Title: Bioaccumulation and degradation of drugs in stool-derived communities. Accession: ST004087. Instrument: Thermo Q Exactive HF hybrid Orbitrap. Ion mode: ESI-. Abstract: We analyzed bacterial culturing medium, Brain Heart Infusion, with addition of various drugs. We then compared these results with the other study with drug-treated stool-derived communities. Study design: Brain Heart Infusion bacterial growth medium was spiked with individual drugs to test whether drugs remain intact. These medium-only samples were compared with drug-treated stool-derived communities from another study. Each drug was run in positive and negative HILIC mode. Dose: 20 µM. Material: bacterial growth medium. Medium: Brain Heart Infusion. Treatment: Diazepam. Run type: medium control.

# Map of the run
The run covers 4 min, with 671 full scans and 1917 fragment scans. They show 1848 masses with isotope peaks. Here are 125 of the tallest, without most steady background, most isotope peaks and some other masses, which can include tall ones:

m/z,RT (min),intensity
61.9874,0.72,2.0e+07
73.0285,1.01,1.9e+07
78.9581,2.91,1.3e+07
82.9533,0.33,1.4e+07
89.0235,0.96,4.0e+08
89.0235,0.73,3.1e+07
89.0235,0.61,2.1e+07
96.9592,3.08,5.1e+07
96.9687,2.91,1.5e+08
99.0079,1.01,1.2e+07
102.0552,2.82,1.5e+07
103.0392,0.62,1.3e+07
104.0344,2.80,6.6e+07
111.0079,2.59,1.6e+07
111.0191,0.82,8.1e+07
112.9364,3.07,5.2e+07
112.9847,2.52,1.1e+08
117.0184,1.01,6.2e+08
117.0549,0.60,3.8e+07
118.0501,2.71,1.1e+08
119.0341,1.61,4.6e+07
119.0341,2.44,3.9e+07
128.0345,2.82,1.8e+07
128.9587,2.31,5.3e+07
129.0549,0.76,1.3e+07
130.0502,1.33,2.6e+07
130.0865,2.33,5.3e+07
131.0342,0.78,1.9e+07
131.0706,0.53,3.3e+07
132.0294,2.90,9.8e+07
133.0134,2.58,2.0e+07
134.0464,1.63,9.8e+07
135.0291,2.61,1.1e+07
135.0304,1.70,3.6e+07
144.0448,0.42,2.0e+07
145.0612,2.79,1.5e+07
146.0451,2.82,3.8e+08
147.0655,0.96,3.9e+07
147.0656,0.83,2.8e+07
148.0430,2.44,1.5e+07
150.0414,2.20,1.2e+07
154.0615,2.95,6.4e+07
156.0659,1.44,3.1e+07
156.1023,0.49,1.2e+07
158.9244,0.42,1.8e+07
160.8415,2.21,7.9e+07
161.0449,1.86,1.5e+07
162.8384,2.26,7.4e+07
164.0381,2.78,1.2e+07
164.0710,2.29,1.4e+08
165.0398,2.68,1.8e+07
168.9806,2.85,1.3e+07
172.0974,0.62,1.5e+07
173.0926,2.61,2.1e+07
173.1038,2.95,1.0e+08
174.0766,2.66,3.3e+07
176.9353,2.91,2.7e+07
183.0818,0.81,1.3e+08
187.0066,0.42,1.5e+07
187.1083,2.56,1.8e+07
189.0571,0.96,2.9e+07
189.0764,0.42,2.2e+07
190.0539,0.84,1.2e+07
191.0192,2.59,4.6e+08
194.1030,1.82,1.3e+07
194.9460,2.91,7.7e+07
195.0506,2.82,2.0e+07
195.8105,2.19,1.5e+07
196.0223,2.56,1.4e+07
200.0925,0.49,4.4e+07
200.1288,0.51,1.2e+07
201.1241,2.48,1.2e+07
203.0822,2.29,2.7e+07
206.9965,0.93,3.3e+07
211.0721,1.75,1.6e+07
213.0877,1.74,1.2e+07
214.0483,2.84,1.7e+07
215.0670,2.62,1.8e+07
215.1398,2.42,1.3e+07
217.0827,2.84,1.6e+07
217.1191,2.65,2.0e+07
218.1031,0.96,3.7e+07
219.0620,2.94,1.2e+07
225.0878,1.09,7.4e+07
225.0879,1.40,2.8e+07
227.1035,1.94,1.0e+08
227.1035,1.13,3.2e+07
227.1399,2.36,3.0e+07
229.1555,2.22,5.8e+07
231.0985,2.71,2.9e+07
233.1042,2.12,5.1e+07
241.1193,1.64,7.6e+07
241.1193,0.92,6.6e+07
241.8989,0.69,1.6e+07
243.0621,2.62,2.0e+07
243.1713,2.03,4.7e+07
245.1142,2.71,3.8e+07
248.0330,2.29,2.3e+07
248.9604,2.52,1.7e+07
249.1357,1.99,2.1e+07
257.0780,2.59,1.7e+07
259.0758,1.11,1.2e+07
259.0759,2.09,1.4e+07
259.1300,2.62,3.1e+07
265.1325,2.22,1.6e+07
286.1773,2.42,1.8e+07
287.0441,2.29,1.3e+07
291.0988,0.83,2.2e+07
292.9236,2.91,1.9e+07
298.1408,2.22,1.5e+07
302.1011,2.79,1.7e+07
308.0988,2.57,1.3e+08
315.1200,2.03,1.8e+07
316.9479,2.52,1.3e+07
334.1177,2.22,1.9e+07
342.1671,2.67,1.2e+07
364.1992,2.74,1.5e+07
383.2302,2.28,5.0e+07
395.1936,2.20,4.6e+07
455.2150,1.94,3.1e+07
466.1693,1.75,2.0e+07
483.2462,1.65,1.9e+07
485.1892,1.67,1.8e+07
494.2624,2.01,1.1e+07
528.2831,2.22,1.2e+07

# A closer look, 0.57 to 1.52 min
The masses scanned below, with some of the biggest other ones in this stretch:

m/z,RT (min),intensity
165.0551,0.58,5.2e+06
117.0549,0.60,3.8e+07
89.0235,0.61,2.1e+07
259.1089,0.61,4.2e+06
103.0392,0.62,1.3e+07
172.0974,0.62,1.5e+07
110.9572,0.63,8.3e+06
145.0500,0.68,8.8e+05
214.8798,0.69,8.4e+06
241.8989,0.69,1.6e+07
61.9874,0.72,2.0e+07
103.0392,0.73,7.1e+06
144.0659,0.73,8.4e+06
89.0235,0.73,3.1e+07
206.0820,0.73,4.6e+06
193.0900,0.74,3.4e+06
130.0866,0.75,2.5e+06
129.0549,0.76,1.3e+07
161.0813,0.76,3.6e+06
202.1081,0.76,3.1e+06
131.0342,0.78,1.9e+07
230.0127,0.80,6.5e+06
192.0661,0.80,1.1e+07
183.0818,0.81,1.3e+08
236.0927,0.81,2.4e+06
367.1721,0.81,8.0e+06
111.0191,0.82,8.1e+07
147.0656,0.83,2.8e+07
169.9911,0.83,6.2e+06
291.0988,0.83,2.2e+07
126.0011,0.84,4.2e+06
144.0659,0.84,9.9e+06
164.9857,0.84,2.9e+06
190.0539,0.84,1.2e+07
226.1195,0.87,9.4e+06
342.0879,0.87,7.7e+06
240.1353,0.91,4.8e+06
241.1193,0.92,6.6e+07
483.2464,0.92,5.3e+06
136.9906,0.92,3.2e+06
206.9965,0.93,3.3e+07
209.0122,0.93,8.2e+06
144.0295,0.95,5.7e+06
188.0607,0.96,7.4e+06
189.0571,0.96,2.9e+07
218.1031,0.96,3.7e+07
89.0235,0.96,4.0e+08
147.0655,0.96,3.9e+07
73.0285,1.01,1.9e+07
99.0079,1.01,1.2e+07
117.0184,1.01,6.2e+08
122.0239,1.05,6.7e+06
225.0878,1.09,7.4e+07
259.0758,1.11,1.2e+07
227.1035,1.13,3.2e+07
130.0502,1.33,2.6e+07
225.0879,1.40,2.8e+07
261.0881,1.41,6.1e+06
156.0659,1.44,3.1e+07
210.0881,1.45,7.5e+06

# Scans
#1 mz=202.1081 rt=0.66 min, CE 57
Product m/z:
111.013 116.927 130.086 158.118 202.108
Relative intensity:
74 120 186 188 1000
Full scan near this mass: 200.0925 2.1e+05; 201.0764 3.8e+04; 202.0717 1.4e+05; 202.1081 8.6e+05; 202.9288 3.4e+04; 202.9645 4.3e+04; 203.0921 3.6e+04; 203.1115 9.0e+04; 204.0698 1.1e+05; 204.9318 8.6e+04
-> Likely formula C9H17NO4 ([M-H]-, ion C9H16NO4-). Confidence 0.98.
Peaks:
202.108: precursor
158.118: C8H16NO2-
130.086: C6H12NO2-

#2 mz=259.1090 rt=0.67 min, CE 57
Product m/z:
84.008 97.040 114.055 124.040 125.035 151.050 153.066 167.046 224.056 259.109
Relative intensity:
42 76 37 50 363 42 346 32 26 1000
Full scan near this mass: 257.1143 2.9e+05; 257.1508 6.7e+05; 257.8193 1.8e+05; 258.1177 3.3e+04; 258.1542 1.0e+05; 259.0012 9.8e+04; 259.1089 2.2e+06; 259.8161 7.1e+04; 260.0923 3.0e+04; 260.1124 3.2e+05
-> Putatively cyclo(tyrosyl-prolyl) (C14H16N2O3, [M-H]-): O=C1C(Cc2ccc(O)cc2)N=C(O)C2CCCN12.
Peaks:
259.109: precursor
153.066: C7H9N2O2-
125.035: C5H5N2O2-
124.040: C6H6NO2-
97.040: C4H5N2O-
84.008: C3H2NO2-

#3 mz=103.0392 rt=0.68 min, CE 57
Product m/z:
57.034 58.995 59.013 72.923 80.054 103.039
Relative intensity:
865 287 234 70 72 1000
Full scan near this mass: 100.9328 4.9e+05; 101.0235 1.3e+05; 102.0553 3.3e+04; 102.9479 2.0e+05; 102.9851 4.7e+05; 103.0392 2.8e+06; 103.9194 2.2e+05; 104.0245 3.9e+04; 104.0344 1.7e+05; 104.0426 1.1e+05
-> Ion formula C4H7O3-; adduct and structure open. Confidence 0.99.
Peaks:
103.039: precursor
59.013: C2H3O2-
57.034: C3H5O-

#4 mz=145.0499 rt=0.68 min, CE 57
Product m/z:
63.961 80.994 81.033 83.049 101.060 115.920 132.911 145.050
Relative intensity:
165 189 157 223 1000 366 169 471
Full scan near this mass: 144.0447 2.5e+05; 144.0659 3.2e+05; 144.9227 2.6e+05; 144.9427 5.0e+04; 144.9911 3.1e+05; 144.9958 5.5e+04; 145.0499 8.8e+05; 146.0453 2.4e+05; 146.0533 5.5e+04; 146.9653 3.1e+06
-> Ion formula C6H9O4-; adduct and structure open. Confidence 1.00. Class: Fatty Acyls.
Peaks:
145.050: precursor
101.060: C5H9O2-
83.049: C5H7O-
81.033: C5H5O-

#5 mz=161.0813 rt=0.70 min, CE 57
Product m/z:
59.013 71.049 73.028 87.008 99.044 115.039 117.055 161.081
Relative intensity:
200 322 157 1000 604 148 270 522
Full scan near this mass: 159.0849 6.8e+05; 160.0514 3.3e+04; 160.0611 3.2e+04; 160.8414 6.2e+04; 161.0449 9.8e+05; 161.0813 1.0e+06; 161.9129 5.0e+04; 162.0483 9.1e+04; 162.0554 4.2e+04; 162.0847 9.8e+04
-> Ion formula C7H13O4-; adduct and structure open. Confidence 0.97.
Peaks:
161.081: precursor
117.055: C5H9O3-
115.039: C5H7O3-
99.044: C5H7O2-
87.008: C3H3O3-
73.028: C3H5O2-
71.049: C4H7O-
59.013: C2H3O2-
Chance of each structure:
Mycarose, CC(O)C(O)C(C)(O)CC=O as [M-H]-: 4%
3-hydroxy-2,2-dimethylbutanal, CC(O)C(C)(C)C=O as [M+HCOO]-: 4%
2-but-1-enoxyethanol, CCC=COCCO as [M+HCOO]-: 3%
none of these: 89%

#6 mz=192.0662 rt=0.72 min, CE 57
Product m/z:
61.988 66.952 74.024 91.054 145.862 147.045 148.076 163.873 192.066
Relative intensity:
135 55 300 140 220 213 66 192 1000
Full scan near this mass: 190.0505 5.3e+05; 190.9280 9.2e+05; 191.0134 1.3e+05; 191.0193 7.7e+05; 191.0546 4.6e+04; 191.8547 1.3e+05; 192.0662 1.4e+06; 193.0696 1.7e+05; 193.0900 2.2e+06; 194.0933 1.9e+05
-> Ion formula C10H10NO3-; adduct and structure open. Confidence 0.99. Class: Carboxylic acids and derivatives.
Peaks:
192.066: precursor
148.076: C9H10NO-
147.045: C9H7O2-
91.054: C7H7-
74.024: C2H4NO2-

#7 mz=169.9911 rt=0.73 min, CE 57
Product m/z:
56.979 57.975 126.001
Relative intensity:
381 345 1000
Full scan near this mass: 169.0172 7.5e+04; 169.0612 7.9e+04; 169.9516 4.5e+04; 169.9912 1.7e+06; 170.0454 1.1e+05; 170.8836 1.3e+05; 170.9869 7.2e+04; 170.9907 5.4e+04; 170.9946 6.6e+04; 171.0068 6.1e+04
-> Likely formula C6H5NO3S ([M-H]-, ion C6H4NO3S-). Confidence 0.99.
Peaks:
126.001: C5H4NOS-
57.975: CNS-
56.979: C2HS-
Chance of each structure for C6H5NO3S [M-H]-:
2-acetyl-1,3-thiazole-4-carboxylic acid, CC(=O)c1nc(C(=O)O)cs1: 23%
5-acetyl-1,3-thiazole-2-carboxylic acid, CC(=O)c1cnc(C(=O)O)s1: 4%
2-acetyl-1,3-thiazole-5-carboxylic acid, CC(=O)c1ncc(C(=O)O)s1: 3%
none of these: 70%

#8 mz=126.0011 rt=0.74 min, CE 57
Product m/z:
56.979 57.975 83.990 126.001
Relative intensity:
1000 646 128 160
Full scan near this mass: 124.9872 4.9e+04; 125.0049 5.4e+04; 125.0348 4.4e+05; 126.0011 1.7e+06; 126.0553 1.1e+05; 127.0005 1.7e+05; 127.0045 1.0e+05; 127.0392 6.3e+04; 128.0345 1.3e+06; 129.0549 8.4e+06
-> Comes out with scan 7, which has this ion among its fragments, so it may be a piece formed before the scan. Without that clue: Likely formula C5H5NOS ([M-H]-, ion C5H4NOS-). Confidence 0.99.
Peaks:
126.001: precursor
83.990: C3H2NS-
57.975: CNS-
56.979: C2HS-
Chance of each structure for C5H5NOS [M-H]-:
2-sulfanyl-1H-pyridin-4-one, O=c1cc[nH]c(S)c1: 11%
2-Acetylthiazole, CC(=O)c1nccs1: 4%
none of these: 85%

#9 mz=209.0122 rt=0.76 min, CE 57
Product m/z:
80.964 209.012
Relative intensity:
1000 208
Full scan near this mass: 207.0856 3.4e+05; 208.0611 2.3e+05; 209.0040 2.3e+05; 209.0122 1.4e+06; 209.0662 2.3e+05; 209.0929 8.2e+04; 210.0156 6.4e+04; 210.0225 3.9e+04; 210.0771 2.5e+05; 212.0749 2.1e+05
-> Likely formula C6H10O6S ([M-H]-, ion C6H9O6S-). Confidence 1.00.
Peaks:
209.012: precursor
80.964: HO3S-

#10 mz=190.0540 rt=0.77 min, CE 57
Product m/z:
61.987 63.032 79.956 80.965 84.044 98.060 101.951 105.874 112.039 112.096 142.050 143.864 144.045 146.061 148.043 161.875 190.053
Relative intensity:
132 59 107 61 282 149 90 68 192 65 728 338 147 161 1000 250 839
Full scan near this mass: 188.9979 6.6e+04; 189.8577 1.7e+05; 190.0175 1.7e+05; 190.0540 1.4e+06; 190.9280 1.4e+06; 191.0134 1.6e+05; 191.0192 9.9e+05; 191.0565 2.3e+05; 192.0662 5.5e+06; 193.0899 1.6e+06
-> Ion formula C7H12NO3S-; adduct and structure open. Confidence 1.00. Class: Carboxylic acids and derivatives.
Peaks:
190.053: precursor
148.043: C5H10NO2S-
142.050: C6H8NO3-
112.039: C5H6NO2-
98.060: C5H8NO-
84.044: C4H6NO-
80.965: HO3S-

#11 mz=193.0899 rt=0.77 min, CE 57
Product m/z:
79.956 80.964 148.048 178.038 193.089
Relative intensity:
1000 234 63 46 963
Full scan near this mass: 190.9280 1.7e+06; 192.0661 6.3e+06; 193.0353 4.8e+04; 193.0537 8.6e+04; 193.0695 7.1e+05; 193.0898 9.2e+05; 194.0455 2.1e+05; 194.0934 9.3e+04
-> Likely formula C8H18O3S ([M-H]-, ion C8H17O3S-). Confidence 0.93.
Peaks:
193.089: precursor
80.964: HO3S-
Chance of each structure for C8H18O3S [M-H]-:
octane-1-sulfonic acid, CCCCCCCCS(=O)(=O)O: 48%
none of these: 52%

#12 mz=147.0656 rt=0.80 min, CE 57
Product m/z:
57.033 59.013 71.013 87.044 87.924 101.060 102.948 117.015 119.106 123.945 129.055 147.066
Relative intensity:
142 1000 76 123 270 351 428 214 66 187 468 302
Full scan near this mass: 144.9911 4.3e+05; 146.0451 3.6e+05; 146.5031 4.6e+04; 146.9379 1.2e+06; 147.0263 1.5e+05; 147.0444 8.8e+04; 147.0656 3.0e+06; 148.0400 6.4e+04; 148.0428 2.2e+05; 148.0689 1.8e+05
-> Ion formula C6H11O4-; adduct and structure open. Confidence 0.99.
Peaks:
147.066: precursor
129.055: C6H9O3-
101.060: C5H9O2-
87.044: C4H7O2-
71.013: C3H3O2-
59.013: C2H3O2-
57.033: C3H5O-

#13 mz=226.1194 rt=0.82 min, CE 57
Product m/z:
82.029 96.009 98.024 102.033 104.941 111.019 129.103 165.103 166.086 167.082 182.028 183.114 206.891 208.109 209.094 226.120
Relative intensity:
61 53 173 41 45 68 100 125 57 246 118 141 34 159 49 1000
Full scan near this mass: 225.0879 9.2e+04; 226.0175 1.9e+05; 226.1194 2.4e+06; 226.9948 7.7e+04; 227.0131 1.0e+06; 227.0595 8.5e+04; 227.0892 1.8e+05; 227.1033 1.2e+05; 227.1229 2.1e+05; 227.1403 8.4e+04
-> Likely formula C10H17N3O3 ([M-H]-, ion C10H16N3O3-). Confidence 0.96. Class: Carboxylic acids and derivatives.
Peaks:
226.120: precursor
208.109: C10H14N3O2-
183.114: C9H15N2O2-
167.082: C8H11N2O2-
166.086: C9H12NO2-
165.103: C9H13N2O-
129.103: C6H13N2O-
111.019: C4H3N2O2-
98.024: C4H4NO2-
96.009: C4H2NO2-
82.029: C4H4NO-
Chance of each structure for C10H17N3O3 [M-H]-:
CC(C)CC1NC(=O)C(CC(N)=O)NC1=O: 44%
Cordycedipeptide A, CCC(C)C1NC(=O)C(CC(N)=O)NC1=O: 21%
none of these: 35%

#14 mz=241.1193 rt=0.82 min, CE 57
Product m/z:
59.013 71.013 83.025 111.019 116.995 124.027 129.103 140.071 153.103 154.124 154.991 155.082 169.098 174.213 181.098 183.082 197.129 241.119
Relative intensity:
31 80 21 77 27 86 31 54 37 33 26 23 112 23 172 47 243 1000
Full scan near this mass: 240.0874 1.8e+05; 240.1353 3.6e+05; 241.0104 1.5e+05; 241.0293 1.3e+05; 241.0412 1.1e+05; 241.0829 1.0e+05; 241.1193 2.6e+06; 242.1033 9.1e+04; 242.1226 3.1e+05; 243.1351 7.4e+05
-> Ion formula C11H17N2O4-; adduct and structure open. Confidence 1.00.
Peaks:
241.119: precursor
197.129: C10H17N2O2-
181.098: C9H13N2O2-
169.098: C8H13N2O2-
155.082: C7H11N2O2-
154.124: C9H16NO-
153.103: C8H13N2O-
140.071: C7H10NO2-
129.103: C6H13N2O-
111.019: C4H3N2O2-
83.025: C3H3N2O-
71.013: C3H3O2-
59.013: C2H3O2-

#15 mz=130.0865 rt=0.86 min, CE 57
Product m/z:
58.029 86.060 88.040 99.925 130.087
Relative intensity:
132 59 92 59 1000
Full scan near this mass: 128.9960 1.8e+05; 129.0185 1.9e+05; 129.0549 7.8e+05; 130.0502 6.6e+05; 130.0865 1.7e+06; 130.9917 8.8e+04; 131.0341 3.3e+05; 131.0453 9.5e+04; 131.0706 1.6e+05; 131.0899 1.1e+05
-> Likely formula C6H13NO2 ([M-H]-, ion C6H12NO2-). Confidence 0.97.
Peaks:
130.087: precursor
88.040: C3H6NO2-
86.060: C4H8NO-
58.029: C2H4NO-

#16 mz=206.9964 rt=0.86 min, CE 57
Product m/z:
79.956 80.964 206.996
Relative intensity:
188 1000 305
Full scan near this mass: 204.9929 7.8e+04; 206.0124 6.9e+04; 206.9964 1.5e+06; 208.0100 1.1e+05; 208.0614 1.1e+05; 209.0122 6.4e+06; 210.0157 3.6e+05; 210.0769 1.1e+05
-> Likely formula C6H8O6S ([M-H]-, ion C6H7O6S-). Confidence 0.74.
Peaks:
206.996: precursor
80.964: HO3S-
Chance of each structure for C6H8O6S [M-H]-:
furaneol sulfate, CC1=C(OS(=O)(=O)O)C(=O)C(C)O1: 8%
2-(2,5-dioxooxolan-3-yl)ethanesulfonic acid, O=C1CC(CCS(=O)(=O)O)C(=O)O1: 4%
2,7-dioxooxepane-4-sulfonic acid, O=C1CCC(S(=O)(=O)O)CC(=O)O1: 3%
none of these: 85%

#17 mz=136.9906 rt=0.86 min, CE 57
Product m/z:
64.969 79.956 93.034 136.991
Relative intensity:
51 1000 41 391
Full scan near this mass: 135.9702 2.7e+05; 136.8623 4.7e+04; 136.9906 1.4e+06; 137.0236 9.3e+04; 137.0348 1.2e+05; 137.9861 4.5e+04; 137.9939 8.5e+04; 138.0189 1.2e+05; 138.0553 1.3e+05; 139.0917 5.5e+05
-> Likely formula C3H6O4S ([M-H]-, ion C3H5O4S-). Confidence 0.99.
Peaks:
136.991: precursor
64.969: HO2S-
Chance of each structure for C3H6O4S [M-H]-:
2-oxopropane-1-sulfonic acid, CC(=O)CS(=O)(=O)O: 12%
oxiran-2-ylmethanesulfonic acid, O=S(=O)(O)CC1CO1: 4%
none of these: 84%

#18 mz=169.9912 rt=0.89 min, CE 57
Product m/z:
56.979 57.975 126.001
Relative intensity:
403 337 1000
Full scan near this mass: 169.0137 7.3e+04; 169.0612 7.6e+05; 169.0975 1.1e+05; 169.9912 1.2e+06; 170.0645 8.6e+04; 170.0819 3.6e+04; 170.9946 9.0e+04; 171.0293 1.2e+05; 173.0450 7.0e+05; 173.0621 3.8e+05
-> Likely formula C6H5NO3S ([M-H]-, ion C6H4NO3S-). Confidence 0.99.
Peaks:
126.001: C5H4NOS-
57.975: CNS-
56.979: C2HS-
Chance of each structure for C6H5NO3S [M-H]-:
2-acetyl-1,3-thiazole-4-carboxylic acid, CC(=O)c1nc(C(=O)O)cs1: 23%
5-acetyl-1,3-thiazole-2-carboxylic acid, CC(=O)c1cnc(C(=O)O)s1: 4%
2-acetyl-1,3-thiazole-5-carboxylic acid, CC(=O)c1ncc(C(=O)O)s1: 3%
none of these: 70%

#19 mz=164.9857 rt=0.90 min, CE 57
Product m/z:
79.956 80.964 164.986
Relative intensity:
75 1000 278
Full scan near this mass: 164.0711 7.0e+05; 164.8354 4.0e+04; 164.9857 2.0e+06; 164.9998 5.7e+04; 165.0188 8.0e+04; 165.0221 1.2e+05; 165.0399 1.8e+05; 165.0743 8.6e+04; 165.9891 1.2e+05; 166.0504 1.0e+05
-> Likely formula C4H6O5S ([M-H]-, ion C4H5O5S-). Confidence 0.99.
Peaks:
164.986: precursor
80.964: HO3S-
Chance of each structure for C4H6O5S [M-H]-:
5-oxooxolane-3-sulfonic acid, O=C1CC(S(=O)(=O)O)CO1: 20%
5-oxooxolane-2-sulfonic acid, O=C1CCC(S(=O)(=O)O)O1: 10%
2-oxooxolane-3-sulfonic acid, O=C1OCCC1S(=O)(=O)O: 4%
none of these: 66%

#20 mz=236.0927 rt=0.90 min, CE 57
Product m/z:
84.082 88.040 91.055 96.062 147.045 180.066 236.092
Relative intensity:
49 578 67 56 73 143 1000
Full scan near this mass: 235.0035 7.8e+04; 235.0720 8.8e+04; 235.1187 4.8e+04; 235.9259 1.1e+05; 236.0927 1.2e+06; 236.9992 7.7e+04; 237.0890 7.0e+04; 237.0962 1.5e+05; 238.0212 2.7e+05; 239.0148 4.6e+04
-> Likely formula C12H15NO4 ([M-H]-, ion C12H14NO4-). Confidence 0.97. Class: Carboxylic acids and derivatives.
Peaks:
236.092: precursor
180.066: C9H10NO3-
147.045: C9H7O2-
91.055: C7H7-
88.040: C3H6NO2-
84.082: C5H10N-

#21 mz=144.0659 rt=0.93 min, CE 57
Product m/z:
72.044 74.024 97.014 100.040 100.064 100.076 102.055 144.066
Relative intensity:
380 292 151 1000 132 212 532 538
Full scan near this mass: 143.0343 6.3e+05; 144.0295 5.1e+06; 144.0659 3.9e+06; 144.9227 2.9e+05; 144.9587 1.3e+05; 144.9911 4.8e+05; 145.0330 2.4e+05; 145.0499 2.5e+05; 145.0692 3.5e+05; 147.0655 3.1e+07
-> Likely formula C6H11NO3 ([M-H]-, ion C6H10NO3-). Confidence 0.98. Class: Carboxylic acids and derivatives.
Peaks:
144.066: precursor
102.055: C4H8NO2-
100.076: C5H10NO-
100.040: C4H6NO2-
74.024: C2H4NO2-
72.044: C3H6NO-

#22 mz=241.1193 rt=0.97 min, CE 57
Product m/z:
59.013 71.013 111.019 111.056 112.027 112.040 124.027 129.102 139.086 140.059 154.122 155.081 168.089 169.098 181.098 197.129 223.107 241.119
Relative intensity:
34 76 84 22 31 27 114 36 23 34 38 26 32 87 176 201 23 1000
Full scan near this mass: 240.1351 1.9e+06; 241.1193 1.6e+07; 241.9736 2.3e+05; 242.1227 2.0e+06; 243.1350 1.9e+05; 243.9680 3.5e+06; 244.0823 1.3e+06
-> Ion formula C11H17N2O4-; adduct and structure open. Confidence 1.00.
Peaks:
241.119: precursor
223.107: C11H15N2O3-
197.129: C10H17N2O2-
181.098: C9H13N2O2-
169.098: C8H13N2O2-
155.081: C7H11N2O2-
154.122: C9H16NO-
139.086: C7H11N2O-
129.102: C6H13N2O-
112.040: C5H6NO2-
111.056: C5H7N2O-
111.019: C4H3N2O2-
71.013: C3H3O2-
59.013: C2H3O2-

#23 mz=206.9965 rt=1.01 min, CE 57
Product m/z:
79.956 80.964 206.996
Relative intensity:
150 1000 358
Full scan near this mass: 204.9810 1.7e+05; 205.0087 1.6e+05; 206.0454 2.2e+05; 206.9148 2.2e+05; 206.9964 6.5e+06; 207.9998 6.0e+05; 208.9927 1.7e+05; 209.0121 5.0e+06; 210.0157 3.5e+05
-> Likely formula C6H8O6S ([M-H]-, ion C6H7O6S-). Confidence 0.99.
Peaks:
206.996: precursor
80.964: HO3S-
Chance of each structure for C6H8O6S [M-H]-:
hydroxy-[5-(hydroxymethyl)furan-2-yl]methanesulfonic acid, O=S(=O)(O)C(O)c1ccc(CO)o1: 31%
2-(2,5-dioxooxolan-3-yl)ethanesulfonic acid, O=C1CC(CCS(=O)(=O)O)C(=O)O1: 5%
(4-methyl-2,5-dioxooxolan-3-yl)methanesulfonic acid, CC1C(=O)OC(=O)C1CS(=O)(=O)O: 5%
4.5-Dimethyl-3-hydroxy-2,5-dihydrofuran-2-one sulfate, CC1=C(OS(=O)(=O)O)C(=O)OC1C: 3%
none of these: 56%

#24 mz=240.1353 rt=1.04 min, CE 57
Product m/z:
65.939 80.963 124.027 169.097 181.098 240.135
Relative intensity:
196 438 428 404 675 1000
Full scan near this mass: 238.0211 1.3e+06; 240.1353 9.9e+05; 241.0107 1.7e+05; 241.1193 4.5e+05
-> Likely formula C11H19N3O3 ([M-H]-, ion C11H18N3O3-). Confidence 0.95. Class: Carboxylic acids and derivatives.
Peaks:
240.135: precursor
181.098: C9H13N2O2-
169.097: C8H13N2O2-
Chance of each structure for C11H19N3O3 [M-H]-:
CC(C)CC1NC(=O)C(CCC(N)=O)NC1=O: 52%
3-(5-butan-2-yl-3,6-dioxopiperazin-2-yl)propanamide, CCC(C)C1NC(=O)C(CCC(N)=O)NC1=O (in silico): 3%
none of these: 45%

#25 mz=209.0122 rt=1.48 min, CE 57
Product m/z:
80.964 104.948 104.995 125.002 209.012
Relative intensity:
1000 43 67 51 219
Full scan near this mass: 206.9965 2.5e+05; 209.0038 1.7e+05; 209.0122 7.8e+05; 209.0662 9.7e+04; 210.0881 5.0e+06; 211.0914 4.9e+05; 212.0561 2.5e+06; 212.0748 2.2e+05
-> Likely formula C6H10O6S ([M-H]-, ion C6H9O6S-). A better scan would help confirm this. Confidence 0.93.
Peaks:
209.012: precursor
80.964: HO3S-

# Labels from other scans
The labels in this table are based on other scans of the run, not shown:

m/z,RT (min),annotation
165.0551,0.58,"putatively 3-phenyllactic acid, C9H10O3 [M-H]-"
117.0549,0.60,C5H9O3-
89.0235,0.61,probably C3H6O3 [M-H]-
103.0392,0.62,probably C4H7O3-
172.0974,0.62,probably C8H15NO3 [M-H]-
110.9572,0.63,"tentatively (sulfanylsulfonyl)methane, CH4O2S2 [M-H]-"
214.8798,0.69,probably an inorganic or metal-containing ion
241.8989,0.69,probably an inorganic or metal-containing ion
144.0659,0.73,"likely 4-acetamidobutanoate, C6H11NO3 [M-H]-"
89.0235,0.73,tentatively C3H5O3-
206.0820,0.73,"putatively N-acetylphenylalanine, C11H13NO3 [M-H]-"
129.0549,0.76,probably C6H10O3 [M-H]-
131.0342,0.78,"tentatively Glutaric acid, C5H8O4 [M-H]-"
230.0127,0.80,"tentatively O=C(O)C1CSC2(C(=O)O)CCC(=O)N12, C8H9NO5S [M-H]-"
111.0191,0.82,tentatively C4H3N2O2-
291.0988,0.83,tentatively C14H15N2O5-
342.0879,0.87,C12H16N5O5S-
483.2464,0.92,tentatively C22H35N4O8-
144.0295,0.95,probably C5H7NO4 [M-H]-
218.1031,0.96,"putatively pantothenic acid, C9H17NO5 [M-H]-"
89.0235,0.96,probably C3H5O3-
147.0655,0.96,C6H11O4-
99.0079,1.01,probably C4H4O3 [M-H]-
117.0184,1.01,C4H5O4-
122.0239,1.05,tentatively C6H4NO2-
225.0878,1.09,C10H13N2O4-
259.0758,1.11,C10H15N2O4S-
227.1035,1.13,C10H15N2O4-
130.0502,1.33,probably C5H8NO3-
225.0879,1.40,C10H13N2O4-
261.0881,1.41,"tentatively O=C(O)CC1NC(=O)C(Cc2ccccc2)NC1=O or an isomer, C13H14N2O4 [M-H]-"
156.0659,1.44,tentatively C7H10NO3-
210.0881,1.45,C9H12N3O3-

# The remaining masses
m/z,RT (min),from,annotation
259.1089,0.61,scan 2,"putatively cyclo(tyrosyl-prolyl), C14H16N2O3 [M-H]-"
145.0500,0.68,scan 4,C6H9O4-
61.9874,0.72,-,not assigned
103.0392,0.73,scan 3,C4H7O3-
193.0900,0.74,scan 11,probably C8H18O3S [M-H]-
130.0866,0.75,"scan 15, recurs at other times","probably C6H13NO2 [M-H]- (perhaps background, or a peak's tail)"
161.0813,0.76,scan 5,C7H13O4-
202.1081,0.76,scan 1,probably C9H17NO4 [M-H]-
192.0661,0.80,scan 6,C10H10NO3-
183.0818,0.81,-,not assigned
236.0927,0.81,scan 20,probably C12H15NO4 [M-H]-
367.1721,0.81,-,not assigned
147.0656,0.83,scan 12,C6H11O4-
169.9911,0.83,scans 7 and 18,probably C6H5NO3S [M-H]-
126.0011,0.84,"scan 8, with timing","C5H4NOS-, probably an in-source fragment of the molecule that gives 169.9911 (C6H5NO3S)"
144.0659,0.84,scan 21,probably C6H11NO3 [M-H]-
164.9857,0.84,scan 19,probably C4H6O5S [M-H]-
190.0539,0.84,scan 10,C7H12NO3S-
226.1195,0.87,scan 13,probably C10H17N3O3 [M-H]-
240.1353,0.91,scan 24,probably C11H19N3O3 [M-H]-
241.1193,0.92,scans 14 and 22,C11H17N2O4-
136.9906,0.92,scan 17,probably C3H6O4S [M-H]-
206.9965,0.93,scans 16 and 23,probably C6H8O6S [M-H]-
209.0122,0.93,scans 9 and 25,probably C6H10O6S [M-H]-
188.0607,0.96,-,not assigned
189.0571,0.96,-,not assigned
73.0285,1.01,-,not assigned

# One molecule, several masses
- At 0.83 min, 2 masses probably come from one molecule, C6H5NO3S: 169.9911 [M-H]- and 126.0011 fragment.